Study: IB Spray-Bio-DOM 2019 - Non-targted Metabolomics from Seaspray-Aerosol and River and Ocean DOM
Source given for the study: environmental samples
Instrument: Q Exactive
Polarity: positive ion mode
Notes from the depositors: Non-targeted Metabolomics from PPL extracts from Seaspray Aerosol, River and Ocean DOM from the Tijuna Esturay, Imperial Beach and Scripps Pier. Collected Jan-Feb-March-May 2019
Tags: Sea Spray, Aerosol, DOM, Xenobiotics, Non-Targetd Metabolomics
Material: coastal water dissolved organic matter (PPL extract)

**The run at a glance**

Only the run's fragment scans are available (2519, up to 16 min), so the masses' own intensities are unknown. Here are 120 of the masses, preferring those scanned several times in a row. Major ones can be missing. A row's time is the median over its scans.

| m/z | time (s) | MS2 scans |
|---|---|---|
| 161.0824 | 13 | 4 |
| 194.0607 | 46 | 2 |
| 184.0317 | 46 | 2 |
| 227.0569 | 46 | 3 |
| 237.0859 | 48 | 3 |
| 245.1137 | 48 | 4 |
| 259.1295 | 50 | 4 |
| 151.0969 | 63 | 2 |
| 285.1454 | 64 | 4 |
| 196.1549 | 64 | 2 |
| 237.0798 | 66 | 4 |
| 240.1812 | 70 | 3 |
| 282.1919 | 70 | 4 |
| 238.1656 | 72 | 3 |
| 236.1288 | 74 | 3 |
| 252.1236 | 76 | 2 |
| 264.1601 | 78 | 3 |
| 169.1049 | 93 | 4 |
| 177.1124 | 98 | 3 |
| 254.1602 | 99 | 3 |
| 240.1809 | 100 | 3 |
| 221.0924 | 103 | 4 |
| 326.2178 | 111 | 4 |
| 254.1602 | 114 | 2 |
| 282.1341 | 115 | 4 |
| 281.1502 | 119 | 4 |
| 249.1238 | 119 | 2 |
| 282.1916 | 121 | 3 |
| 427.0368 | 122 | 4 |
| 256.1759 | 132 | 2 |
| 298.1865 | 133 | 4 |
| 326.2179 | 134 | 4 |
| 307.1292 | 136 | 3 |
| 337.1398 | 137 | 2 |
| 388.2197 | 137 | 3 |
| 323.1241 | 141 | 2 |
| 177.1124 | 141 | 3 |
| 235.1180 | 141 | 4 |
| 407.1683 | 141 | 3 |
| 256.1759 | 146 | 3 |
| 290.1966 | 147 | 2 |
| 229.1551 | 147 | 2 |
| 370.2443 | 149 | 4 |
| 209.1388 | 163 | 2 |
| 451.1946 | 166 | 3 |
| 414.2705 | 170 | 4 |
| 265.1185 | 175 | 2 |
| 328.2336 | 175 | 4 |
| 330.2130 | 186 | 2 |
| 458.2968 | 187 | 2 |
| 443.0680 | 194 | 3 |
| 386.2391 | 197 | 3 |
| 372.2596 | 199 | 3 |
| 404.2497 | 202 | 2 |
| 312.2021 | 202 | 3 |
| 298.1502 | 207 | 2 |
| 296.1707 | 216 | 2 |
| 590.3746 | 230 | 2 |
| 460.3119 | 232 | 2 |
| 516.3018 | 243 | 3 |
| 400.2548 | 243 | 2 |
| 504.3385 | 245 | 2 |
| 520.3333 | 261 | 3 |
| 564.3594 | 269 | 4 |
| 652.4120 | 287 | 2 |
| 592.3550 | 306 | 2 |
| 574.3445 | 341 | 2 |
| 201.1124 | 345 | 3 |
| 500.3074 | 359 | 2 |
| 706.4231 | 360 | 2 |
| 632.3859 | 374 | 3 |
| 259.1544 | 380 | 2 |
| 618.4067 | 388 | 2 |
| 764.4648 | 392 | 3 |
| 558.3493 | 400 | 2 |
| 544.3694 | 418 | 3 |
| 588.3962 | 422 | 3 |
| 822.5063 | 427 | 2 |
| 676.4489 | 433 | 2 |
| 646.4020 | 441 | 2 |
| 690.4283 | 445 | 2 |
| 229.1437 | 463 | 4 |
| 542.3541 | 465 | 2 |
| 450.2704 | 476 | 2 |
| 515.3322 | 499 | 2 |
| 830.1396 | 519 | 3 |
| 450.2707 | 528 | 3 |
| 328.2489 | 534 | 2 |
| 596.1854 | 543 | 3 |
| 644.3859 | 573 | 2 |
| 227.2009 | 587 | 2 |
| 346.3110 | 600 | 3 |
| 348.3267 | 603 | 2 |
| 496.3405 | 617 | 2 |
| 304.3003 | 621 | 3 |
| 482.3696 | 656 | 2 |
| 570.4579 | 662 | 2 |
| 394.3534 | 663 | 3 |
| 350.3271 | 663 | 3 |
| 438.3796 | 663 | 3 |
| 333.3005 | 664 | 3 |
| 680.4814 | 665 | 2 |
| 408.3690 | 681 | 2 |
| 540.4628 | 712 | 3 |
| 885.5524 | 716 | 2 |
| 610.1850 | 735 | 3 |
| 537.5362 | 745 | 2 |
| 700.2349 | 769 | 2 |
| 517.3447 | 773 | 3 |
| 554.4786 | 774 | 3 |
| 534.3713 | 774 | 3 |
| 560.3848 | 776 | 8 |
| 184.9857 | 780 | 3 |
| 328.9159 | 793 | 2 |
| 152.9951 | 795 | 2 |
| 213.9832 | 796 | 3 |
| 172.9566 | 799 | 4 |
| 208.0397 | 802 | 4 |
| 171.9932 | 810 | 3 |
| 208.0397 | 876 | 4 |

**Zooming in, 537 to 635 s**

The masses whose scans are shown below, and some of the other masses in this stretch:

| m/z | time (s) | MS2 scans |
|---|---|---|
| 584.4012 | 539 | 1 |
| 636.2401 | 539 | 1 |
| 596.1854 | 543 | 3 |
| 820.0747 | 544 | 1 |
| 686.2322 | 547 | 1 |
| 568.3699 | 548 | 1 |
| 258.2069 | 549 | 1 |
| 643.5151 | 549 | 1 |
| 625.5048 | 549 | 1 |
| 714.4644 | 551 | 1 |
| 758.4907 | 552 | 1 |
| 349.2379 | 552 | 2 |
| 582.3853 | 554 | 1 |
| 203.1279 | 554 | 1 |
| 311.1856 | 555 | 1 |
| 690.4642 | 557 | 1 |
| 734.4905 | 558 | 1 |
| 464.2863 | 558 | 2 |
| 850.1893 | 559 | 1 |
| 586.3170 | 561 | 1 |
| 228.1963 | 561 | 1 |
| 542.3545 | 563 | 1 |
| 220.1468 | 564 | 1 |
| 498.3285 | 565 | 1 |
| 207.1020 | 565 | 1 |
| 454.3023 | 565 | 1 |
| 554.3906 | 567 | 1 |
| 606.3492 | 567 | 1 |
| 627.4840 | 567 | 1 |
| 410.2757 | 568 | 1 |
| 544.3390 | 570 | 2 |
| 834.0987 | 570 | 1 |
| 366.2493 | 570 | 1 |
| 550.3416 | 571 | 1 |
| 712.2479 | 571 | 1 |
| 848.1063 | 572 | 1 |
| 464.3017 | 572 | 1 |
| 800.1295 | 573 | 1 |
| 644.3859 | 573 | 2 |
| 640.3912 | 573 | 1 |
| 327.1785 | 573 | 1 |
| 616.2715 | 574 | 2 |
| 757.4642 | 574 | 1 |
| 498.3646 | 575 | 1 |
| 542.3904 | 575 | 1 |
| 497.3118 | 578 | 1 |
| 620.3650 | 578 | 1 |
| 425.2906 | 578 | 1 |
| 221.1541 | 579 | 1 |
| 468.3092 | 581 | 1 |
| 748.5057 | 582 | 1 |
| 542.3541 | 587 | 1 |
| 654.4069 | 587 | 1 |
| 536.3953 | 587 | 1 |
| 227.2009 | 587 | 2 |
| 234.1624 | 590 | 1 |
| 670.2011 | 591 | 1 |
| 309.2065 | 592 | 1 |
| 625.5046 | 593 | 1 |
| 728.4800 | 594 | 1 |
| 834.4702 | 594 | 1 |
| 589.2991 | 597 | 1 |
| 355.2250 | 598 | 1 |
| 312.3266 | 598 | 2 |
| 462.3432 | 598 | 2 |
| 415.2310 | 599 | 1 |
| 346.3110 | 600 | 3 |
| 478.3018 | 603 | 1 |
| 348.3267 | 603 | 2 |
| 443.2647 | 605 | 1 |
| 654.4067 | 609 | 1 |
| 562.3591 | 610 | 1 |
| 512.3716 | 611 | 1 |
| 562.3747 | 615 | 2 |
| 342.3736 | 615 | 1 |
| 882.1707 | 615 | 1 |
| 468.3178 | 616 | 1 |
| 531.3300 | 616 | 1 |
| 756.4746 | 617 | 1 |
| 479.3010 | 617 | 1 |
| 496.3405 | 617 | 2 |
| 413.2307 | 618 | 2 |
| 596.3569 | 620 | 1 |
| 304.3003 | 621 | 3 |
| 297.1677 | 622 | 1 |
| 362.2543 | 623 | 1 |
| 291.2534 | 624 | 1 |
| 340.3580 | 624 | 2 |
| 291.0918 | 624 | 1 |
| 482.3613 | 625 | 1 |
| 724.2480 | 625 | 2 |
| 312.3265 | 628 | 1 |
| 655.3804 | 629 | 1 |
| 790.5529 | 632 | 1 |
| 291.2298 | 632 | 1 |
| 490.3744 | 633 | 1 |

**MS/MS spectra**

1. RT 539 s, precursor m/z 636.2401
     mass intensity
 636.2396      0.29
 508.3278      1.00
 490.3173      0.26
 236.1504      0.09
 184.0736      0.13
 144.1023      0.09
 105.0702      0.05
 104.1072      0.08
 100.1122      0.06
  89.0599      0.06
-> By mass alone: 144.1023 C7H14NO2+, 104.1072 C5H14NO+, 100.1122 C6H14N+, 89.0599 C4H9O2+.

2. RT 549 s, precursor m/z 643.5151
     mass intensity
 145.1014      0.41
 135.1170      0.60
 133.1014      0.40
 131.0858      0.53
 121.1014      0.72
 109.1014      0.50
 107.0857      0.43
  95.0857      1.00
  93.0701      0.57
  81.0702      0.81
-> Ranked ion formulas (unconfirmed): C37H71O8+ 0.78. If right, neutral C37H70O8, [M+H]+. Under C37H71O8+: peaks explained: 145.1014 C11H13+, 135.1170 C10H15+, 131.0858 C10H11+, 121.1014 C9H13+, 109.1014 C8H13+, 107.0857 C8H11+, 95.0857 C7H11+, 93.0701 C7H9+, 81.0702 C6H9+.

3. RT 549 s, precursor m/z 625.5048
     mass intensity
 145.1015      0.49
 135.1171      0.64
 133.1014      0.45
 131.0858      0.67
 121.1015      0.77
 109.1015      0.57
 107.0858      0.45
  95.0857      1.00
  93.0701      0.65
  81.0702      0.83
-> Best ion formula, uncertain: C37H69O7+. Estimated probability 0.66.
Fragment ions: 81.0702: C6H9+; 93.0701: C7H9+; 95.0857: C7H11+; 107.0858: C8H11+; 109.1015: C8H13+; 121.1015: C9H13+; 131.0858: C10H11+; 135.1171: C10H15+; 145.1015: C11H13+

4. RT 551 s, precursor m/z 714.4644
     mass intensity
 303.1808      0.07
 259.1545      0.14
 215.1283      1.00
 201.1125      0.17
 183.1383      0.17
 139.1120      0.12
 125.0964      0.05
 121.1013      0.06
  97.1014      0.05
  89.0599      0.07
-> [M+NH4]+ of C34H64O14; a weak lead is CCCCCCCCCC(=O)OCCOCCOCCOCCOCCOCCOCCOCCOCCOC(=O)CCCCC(=O)O or something close to it. Estimated probability 0.50.
Fragment ions: 89.0599: C4H9O2+; 97.1014: C7H13+; 121.1013: C9H13+; 125.0964: C8H13O+; 139.1120: C9H15O+; 183.1383: C11H19O2+; 201.1125: C10H17O4+; 215.1283: C11H19O4+; 259.1545: C13H23O5+; 303.1808: C15H27O6+

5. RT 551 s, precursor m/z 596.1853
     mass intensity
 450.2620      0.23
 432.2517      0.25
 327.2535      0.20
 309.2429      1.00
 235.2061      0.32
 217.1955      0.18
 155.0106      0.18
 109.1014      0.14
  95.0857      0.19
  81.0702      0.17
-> By mass alone: 109.1014 C8H13+, 95.0857 C7H11+, 81.0702 C6H9+.

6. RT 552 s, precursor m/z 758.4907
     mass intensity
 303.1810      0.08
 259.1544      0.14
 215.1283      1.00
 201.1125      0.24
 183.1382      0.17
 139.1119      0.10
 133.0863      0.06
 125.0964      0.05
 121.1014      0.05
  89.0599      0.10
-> Best ion formula, uncertain: C34H73NNaO15+. This ion alone may not settle the call. Estimated probability 0.60.
Fragment ions: 89.0599: C4H9O2+; 121.1014: C9H13+; 125.0964: C8H13O+; 139.1119: C9H15O+; 183.1382: C11H19O2+; 201.1125: C10H17O4+; 215.1283: C11H19O4+; 259.1544: C13H23O5+; 303.1810: C15H27O6+

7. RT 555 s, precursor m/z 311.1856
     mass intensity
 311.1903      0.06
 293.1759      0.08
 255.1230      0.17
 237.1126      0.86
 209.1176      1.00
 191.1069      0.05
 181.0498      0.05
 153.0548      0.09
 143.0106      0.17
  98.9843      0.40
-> Ion C17H27O5+, likely [M+H]+ of C17H26O5; structure open. Estimated probability 0.82.
Fragment ions: 153.0548: C8H9O3+; 181.0498: C9H9O4+; 191.1069: C12H15O2+; 209.1176: C12H17O3+; 237.1126: C13H17O4+; 255.1230: C13H19O5+; 293.1759: C17H25O4+

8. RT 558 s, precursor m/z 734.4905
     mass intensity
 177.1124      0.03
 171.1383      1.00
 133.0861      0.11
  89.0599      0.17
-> Likely CCCCCCCC(=O)OCCOCCOCCOCCOCCOCCOCCOCCOCCOCCOCCOCCOCCO (C34H68O15, [M+NH4]+). Estimated probability 0.73.
Fragment ions: 89.0599: C4H9O2+ from *CCOCCO; 171.1383: C10H19O2+ from *CCOC(=O)CCCCCCC
Possible structures for C34H68O15 [M+NH4]+ (probability): CCCCCCCC(=O)OCCOCCOCCOCCOCCOCCOCCOCCOCCOCCOCCOCCOCCO: 0.73; CCCCC(CC)C(=O)OCCOCCOCCOCCOCCOCCOCCOCCOCCOCCOCCOCCOCCO: 0.04; other: 0.23

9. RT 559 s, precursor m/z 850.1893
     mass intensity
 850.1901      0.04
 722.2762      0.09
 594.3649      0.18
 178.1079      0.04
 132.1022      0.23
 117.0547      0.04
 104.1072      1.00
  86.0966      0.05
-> By mass alone: 132.1022 C6H14NO2+, 104.1072 C5H14NO+, 86.0966 C5H12N+.

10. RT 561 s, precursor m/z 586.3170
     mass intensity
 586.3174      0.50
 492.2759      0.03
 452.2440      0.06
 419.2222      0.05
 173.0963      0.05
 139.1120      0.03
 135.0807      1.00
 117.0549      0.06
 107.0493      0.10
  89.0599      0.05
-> Best ion formula, uncertain: C36H44NO6+. Estimated probability 0.84.
Fragment ions: 107.0493: C7H7O+; 117.0549: C5H9O3+; 135.0807: C9H11O+; 173.0963: C12H13O+; 419.2222: C27H31O4+; 452.2440: C27H34NO5+; 586.3174: C36H44NO6+ precursor

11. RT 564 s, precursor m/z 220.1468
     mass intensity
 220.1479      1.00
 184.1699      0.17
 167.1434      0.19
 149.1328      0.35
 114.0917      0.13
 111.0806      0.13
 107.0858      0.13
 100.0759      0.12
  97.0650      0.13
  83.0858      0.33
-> Best ion formula, uncertain: C11H23ClNO+. Estimated probability 0.78.
Fragment ions: 83.0858: C6H11+; 97.0650: C6H9O+; 100.0759: C5H10NO+; 107.0858: C8H11+; 111.0806: C7H11O+; 114.0917: C6H12NO+; 184.1699: C11H22NO+; 220.1479: C11H23ClNO+ precursor

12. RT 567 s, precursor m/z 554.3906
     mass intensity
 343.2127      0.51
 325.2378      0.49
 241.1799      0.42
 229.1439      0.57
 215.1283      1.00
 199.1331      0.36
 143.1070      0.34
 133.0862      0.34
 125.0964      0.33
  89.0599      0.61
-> Best ion formula, uncertain: C27H56NO10+. This ion alone may not settle the call. Estimated probability 0.57.
Fragment ions: 89.0599: C4H9O2+; 125.0964: C8H13O+; 143.1070: C8H15O2+; 199.1331: C11H19O3+; 215.1283: C11H19O4+; 229.1439: C12H21O4+; 241.1799: C14H25O3+

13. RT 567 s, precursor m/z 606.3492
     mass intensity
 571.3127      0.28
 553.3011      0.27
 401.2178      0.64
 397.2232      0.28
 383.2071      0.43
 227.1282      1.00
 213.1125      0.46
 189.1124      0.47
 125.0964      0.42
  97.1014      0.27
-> Best ion formula, uncertain: C29H52NO12+.
Fragment ions: 97.1014: C7H13+; 125.0964: C8H13O+; 189.1124: C9H17O4+; 213.1125: C11H17O4+; 227.1282: C12H19O4+; 383.2071: C20H31O7+; 397.2232: C21H33O7+; 401.2178: C20H33O8+; 553.3011: C29H45O10+; 571.3127: C29H47O11+

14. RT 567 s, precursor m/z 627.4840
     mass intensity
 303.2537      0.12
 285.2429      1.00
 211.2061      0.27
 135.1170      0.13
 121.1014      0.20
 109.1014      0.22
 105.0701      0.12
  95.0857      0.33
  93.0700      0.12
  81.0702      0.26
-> Best ion formula, uncertain: C36H67O8+. Estimated probability 0.50.
Fragment ions: 81.0702: C6H9+; 93.0700: C7H9+; 95.0857: C7H11+; 105.0701: C8H9+; 109.1014: C8H13+; 121.1014: C9H13+; 135.1170: C10H15+; 211.2061: C14H27O+; 285.2429: C17H33O3+; 303.2537: C17H35O4+

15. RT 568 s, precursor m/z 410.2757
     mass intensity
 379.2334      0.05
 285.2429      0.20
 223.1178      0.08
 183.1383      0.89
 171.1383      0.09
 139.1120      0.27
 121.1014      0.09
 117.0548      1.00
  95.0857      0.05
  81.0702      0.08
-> Ion C19H40NO8+, likely [M+NH4]+ of C19H36O8; structure open. Estimated probability 0.86.
Fragment ions: 81.0702: C6H9+; 95.0857: C7H11+; 117.0548: C5H9O3+; 121.1014: C9H13+; 139.1120: C9H15O+; 171.1383: C10H19O2+; 183.1383: C11H19O2+; 223.1178: C9H19O6+; 285.2429: C17H33O3+; 379.2334: C18H35O8+

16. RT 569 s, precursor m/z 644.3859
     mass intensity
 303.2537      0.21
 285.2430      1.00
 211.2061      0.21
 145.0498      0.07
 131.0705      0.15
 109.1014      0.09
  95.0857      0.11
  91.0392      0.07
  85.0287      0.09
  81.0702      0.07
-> Best ion formula, uncertain: C29H58NO14+.
Fragment ions: 81.0702: C6H9+; 85.0287: C4H5O2+; 91.0392: C3H7O3+; 95.0857: C7H11+; 109.1014: C8H13+; 131.0705: C6H11O3+; 145.0498: C6H9O4+; 211.2061: C14H27O+; 285.2430: C17H33O3+; 303.2537: C17H35O4+

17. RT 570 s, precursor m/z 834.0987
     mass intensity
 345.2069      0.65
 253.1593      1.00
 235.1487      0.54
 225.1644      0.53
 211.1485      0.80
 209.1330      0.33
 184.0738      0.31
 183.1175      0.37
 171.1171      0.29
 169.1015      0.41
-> By mass alone: 171.1171 C13H15+, 169.1015 C13H13+.

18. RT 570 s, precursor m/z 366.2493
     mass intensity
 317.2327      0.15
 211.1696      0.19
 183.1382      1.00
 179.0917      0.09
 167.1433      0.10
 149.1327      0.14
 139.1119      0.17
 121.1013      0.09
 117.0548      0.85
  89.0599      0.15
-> Ion C17H36NO7+, likely [M+NH4]+ of C17H32O7; structure open. Estimated probability 0.93. Class: Carboxylic acids and derivatives. A better scan would help confirm this.
Fragment ions: 89.0599: C4H9O2+; 117.0548: C5H9O3+; 121.1013: C9H13+; 139.1119: C9H15O+; 149.1327: C11H17+; 167.1433: C11H19O+; 179.0917: C7H15O5+; 183.1382: C11H19O2+

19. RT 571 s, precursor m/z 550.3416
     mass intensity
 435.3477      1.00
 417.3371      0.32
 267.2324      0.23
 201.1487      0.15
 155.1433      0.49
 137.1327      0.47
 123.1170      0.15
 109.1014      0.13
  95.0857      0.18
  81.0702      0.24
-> Ion C27H52NO8S+, likely [M+NH4]+ of C27H48O8S; structure open. Estimated probability 0.89.
Fragment ions: 81.0702: C6H9+; 95.0857: C7H11+; 109.1014: C8H13+; 123.1170: C9H15+; 137.1327: C10H17+; 155.1433: C10H19O+; 201.1487: C11H21O3+; 267.2324: C17H31O2+

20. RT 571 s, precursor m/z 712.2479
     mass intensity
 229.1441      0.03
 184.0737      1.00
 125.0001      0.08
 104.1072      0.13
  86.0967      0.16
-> Ranked ion formulas (unconfirmed): C36H39N3NaO11+ 0.08. By mass alone: 104.1072 C5H14NO+, 86.0967 C5H12N+.

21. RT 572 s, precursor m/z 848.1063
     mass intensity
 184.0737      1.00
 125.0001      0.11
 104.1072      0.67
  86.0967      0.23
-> By mass alone: 104.1072 C5H14NO+, 86.0967 C5H12N+.

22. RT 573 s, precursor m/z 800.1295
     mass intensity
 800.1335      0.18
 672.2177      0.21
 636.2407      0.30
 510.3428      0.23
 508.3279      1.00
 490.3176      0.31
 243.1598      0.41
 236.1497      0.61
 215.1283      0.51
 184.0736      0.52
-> No annotation.

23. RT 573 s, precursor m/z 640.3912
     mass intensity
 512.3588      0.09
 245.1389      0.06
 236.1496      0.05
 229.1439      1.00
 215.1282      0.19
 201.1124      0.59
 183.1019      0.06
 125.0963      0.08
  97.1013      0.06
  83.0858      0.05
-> Best ion formula, uncertain: C30H58NO13+. Estimated probability 0.56.
Fragment ions: 83.0858: C6H11+; 97.1013: C7H13+; 125.0963: C8H13O+; 183.1019: C10H15O3+; 201.1124: C10H17O4+; 215.1282: C11H19O4+; 229.1439: C12H21O4+; 236.1496: C10H22NO5+; 245.1389: C12H21O5+; 512.3588: C28H50NO7+

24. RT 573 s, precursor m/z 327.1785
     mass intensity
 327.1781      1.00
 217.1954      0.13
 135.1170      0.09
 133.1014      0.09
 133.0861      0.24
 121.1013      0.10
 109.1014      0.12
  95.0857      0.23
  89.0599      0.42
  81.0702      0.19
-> Ion C15H28NaO6+, likely [M+Na]+ of C15H28O6; structure open. This ion alone may not settle the call. Estimated probability 0.81.
Fragment ions: 81.0702: C6H9+; 89.0599: C4H9O2+; 95.0857: C7H11+; 109.1014: C8H13+; 121.1013: C9H13+; 135.1170: C10H15+; 327.1781: C15H28NaO6+ precursor

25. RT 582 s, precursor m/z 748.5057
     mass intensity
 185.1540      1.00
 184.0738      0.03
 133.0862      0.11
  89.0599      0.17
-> Tentatively CCCCCCCCC(=O)OCCOCCOCCOCCOCCOCCOCCOCCOCCOCCOCCOCCOCCO (C35H70O15, [M+NH4]+). Estimated probability 0.64.
Fragment ions: 89.0599: C4H9O2+; 185.1540: C11H21O2+
Possible structures for C35H70O15 [M+NH4]+ (probability): CCCCCCCCC(=O)OCCOCCOCCOCCOCCOCCOCCOCCOCCOCCOCCOCCOCCO: 0.64; other: 0.36

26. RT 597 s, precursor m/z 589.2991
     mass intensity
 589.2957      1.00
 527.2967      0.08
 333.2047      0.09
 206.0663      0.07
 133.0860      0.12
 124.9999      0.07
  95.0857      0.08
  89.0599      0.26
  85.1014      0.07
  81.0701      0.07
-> By mass alone: 95.0857 C7H11+, 89.0599 C4H9O2+, 85.1014 C6H13+, 81.0701 C6H9+.

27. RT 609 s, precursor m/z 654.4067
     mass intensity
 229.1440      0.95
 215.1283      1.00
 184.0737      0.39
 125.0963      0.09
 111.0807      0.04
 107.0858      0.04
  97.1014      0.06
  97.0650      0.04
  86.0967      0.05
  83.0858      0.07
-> By mass alone: 125.0963 C8H13O+, 97.1014 C7H13+, 86.0967 C5H12N+, 83.0858 C6H11+.

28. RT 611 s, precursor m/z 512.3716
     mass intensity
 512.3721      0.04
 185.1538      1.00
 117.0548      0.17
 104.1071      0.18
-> Best ion formula, uncertain: C25H55NO7P+. Estimated probability 0.69.
Fragment ions: 104.1071: C5H14NO+; 117.0548: C5H9O3+; 185.1538: C11H21O2+; 512.3721: C25H55NO7P+ precursor
Possible structures for C25H54NO7P [M+H]+ (probability): 1-O-(2-methoxyhexadecyl)-glycerol-3-phosphocholine, CCCCCCCCCCCCCCC(COCC(O)COP(=O)([O-])OCC[N+](C)(C)C)OC: 0.43; CCCCCCCCCCCCCCCC(C)(O)OCC(O)COP(=O)([O-])OCC[N+](C)(C)C: 0.04; other: 0.53

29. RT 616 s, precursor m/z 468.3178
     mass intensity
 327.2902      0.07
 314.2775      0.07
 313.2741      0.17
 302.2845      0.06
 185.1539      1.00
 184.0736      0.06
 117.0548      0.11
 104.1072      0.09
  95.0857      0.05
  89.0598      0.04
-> Ranked ion formulas (unconfirmed): C22H46NO9+ 0.57. Under C22H46NO9+: assigned ions: 327.2902 C20H39O3+, 313.2741 C19H37O3+, 302.2845 C21H36N+, 185.1539 C11H21O2+, 117.0548 C5H9O3+, 95.0857 C7H11+, 89.0598 C4H9O2+.

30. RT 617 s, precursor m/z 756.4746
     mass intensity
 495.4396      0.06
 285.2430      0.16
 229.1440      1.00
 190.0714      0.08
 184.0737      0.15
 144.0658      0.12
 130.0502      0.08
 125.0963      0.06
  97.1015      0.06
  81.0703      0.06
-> Ranked ion formulas (unconfirmed): C36H70NO15+ 0.59. If right, neutral C36H66O15, [M+NH4]+. Under C36H70NO15+: assigned ions: 285.2430 C17H33O3+, 229.1440 C12H21O4+, 190.0714 C7H12NO5+, 125.0963 C8H13O+, 97.1015 C7H13+, 81.0703 C6H9+.

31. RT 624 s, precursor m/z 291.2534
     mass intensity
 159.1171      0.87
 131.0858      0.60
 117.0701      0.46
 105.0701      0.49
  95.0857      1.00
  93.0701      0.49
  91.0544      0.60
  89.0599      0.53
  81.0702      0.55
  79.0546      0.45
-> [M+H]+ of C16H34O4; a weak lead is 2-[2-(2-decoxyethoxy)ethoxy]ethanol, CCCCCCCCCCOCCOCCOCCO or something close to it. Estimated probability 0.50.
Fragment ions: 79.0546: C6H7+; 81.0702: C6H9+; 91.0544: C7H7+; 93.0701: C7H9+; 95.0857: C7H11+; 105.0701: C8H9+
Possible structures for C16H34O4 [M+H]+ (probability): 2-[2-(2-decoxyethoxy)ethoxy]ethanol, CCCCCCCCCCOCCOCCOCCO: 0.16; other: 0.84

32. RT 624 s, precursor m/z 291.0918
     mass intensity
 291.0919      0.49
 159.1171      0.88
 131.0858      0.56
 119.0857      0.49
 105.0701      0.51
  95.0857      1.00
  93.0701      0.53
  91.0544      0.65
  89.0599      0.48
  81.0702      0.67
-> By mass alone: 119.0857 C9H11+, 105.0701 C8H9+, 95.0857 C7H11+, 93.0701 C7H9+, 91.0544 C7H7+, 89.0599 C4H9O2+, 81.0702 C6H9+.

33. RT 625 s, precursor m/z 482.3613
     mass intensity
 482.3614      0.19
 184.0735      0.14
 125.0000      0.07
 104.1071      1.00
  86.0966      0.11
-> Probably LPC O-16:0, C24H52NO6P, as [M+H]+. Estimated probability 0.84.
Fragment ions: 86.0966: C5H12N+; 104.1071: C5H14NO+; 125.0000: C2H6O4P+; 184.0735: C5H15NO4P+; 482.3614: C24H53NO6P+ precursor

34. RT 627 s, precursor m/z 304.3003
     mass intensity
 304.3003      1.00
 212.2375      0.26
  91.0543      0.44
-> [M]+ of C21H38N: Benzododecinium, CCCCCCCCCCCC[N+](C)(C)Cc1ccccc1, or an isomer much like it. Estimated probability 0.97. Class: Benzene and substituted derivatives.
Fragment ions: 91.0543: C7H7+; 212.2375: C14H30N+; 304.3003: C21H38N+ precursor

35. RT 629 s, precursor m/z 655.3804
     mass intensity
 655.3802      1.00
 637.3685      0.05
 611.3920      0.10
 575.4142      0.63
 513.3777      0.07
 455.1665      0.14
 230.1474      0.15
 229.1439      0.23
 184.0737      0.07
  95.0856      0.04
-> Precursor loses CO2 to 611.3920. By mass alone: 95.0856 C7H11+.

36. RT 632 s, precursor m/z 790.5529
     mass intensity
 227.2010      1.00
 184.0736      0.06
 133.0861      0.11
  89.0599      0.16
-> [M+NH4]+ of C38H76O15; probably CCCCCCCCCCCC(=O)OCCOCCOCCOCCOCCOCCOCCOCCOCCOCCOCCOCCOCCO or a near isomer. Estimated probability 0.72. Class: Fatty Acyls.
Fragment ions: 89.0599: C4H9O2+; 227.2010: C14H27O2+

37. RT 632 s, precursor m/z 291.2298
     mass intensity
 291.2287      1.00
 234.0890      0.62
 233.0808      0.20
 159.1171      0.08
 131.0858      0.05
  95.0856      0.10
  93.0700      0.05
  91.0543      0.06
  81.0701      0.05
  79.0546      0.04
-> Best ion formula, uncertain: C17H32NaO2+. A better scan would help confirm this.

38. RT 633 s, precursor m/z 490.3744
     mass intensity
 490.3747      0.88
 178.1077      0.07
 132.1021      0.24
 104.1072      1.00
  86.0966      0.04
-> [M+H]+ of C26H51NO7; probably LDGCC 16:0, CCCCCCCCCCCCCCCC(=O)OCC(O)COC(OCC[N+](C)(C)C)C(=O)[O-] or a near isomer. Estimated probability 0.84.
Fragment ions: 104.1072: C5H14NO+; 132.1021: C6H14NO2+; 178.1077: C7H16NO4+; 490.3747: C26H52NO7+ precursor

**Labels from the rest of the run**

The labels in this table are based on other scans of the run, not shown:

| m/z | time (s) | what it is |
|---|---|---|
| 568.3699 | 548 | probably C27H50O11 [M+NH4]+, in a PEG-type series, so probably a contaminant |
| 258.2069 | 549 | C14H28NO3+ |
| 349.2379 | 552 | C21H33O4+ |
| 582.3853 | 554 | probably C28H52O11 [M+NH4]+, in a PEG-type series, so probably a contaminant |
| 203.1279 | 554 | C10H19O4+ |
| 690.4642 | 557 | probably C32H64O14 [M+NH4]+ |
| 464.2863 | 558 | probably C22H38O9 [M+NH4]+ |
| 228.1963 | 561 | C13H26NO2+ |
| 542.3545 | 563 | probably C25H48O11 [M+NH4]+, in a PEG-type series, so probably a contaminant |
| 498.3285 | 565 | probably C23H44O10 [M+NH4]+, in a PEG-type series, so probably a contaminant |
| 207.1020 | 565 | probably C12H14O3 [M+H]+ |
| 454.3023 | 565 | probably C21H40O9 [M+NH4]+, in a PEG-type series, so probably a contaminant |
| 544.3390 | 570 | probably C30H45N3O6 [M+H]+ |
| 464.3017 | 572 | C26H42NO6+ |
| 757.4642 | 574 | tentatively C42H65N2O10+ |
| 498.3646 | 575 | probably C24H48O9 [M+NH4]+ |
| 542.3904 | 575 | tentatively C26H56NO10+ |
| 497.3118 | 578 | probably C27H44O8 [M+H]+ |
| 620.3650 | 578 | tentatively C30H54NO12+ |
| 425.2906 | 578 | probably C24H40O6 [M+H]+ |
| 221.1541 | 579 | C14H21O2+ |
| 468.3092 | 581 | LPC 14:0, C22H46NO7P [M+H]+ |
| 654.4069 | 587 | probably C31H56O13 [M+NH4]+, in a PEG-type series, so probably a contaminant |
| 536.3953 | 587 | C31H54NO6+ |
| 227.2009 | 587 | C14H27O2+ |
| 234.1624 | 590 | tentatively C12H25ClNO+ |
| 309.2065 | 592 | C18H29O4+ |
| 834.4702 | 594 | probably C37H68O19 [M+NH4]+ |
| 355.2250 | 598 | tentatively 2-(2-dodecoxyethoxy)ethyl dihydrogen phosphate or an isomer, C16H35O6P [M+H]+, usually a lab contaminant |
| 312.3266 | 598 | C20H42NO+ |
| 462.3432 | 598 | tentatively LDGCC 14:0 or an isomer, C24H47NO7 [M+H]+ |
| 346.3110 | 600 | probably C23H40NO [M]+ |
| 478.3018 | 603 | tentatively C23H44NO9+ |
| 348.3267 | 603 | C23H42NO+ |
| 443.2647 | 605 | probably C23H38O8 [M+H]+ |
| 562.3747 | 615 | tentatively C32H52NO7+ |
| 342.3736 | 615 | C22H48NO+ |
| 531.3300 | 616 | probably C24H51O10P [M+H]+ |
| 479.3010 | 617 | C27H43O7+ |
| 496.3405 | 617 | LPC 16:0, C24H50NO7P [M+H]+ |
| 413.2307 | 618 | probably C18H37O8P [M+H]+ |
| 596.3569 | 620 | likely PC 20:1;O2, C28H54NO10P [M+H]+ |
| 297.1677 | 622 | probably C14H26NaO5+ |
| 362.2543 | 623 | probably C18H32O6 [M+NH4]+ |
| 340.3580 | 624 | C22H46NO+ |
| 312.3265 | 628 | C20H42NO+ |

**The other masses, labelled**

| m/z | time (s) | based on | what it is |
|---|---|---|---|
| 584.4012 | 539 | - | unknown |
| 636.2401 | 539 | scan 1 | unknown |
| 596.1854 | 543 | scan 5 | unknown |
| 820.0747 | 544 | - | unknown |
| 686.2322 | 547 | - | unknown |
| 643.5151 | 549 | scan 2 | unknown |
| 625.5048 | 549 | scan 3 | tentatively C37H69O7+ |
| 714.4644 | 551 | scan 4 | tentatively CCCCCCCCCC(=O)OCCOCCOCCOCCOCCOCCOCCOCCOCCOC(=O)CCCCC(=O)O or an isomer, C34H64O14 [M+NH4]+, usually a lab contaminant |
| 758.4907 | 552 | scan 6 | tentatively C34H73NNaO15+, in a PEG-type series, so probably a contaminant |
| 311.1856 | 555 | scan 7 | probably C17H26O5 [M+H]+ |
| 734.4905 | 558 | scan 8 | likely CCCCCCCC(=O)OCCOCCOCCOCCOCCOCCOCCOCCOCCOCCOCCOCCOCCO, C34H68O15 [M+NH4]+, usually a lab contaminant |
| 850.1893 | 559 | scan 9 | unknown |
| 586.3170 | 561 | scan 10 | tentatively C36H44NO6+ |
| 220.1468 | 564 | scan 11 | tentatively C11H23ClNO+ |
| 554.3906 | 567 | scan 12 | tentatively C27H56NO10+ |
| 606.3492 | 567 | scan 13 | tentatively C29H52NO12+ |
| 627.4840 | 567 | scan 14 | tentatively C36H67O8+ |
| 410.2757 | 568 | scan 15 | probably C19H36O8 [M+NH4]+, in a PEG-type series, so probably a contaminant |
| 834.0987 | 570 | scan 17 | unknown |
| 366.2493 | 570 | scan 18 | probably C17H32O7 [M+NH4]+, in a PEG-type series, so probably a contaminant |
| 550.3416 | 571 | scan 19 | probably C27H48O8S [M+NH4]+ |
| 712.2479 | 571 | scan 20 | unknown |
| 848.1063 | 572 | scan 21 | unknown |
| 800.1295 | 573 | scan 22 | unknown |
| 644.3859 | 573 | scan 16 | tentatively C29H58NO14+ |
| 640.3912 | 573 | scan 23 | tentatively C30H58NO13+ |
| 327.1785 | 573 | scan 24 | probably C15H28O6 [M+Na]+ |
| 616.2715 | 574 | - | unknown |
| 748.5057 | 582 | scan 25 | tentatively CCCCCCCCC(=O)OCCOCCOCCOCCOCCOCCOCCOCCOCCOCCOCCOCCOCCO, C35H70O15 [M+NH4]+, usually a lab contaminant |
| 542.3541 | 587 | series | likely an ethoxylated polymer, in a series with steps of C2H4O |
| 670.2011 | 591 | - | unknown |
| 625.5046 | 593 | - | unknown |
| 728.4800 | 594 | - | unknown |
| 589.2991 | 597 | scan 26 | unknown |
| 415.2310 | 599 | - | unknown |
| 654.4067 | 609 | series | likely an ethoxylated polymer, in a series with steps of C2H4O |
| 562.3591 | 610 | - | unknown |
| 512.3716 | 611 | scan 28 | tentatively C25H55NO7P+ |
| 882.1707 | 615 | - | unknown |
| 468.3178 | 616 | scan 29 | unknown |
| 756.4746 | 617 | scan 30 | unknown |
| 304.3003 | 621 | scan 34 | Benzododecinium or an isomer, C21H38N [M]+, usually a lab contaminant |
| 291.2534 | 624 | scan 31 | tentatively 2-[2-(2-decoxyethoxy)ethoxy]ethanol or an isomer, C16H34O4 [M+H]+, usually a lab contaminant |
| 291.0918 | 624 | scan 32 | unknown |
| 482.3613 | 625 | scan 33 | likely LPC O-16:0, C24H52NO6P [M+H]+ |
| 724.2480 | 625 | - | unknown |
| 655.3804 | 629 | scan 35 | unknown |
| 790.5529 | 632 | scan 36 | likely CCCCCCCCCCCC(=O)OCCOCCOCCOCCOCCOCCOCCOCCOCCOCCOCCOCCOCCO or an isomer, C38H76O15 [M+NH4]+, usually a lab contaminant |
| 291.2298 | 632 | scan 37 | tentatively C17H32NaO2+ |
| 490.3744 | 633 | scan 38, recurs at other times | likely LDGCC 16:0 or an isomer, C26H51NO7 [M+H]+ (perhaps background, or a peak's tail) |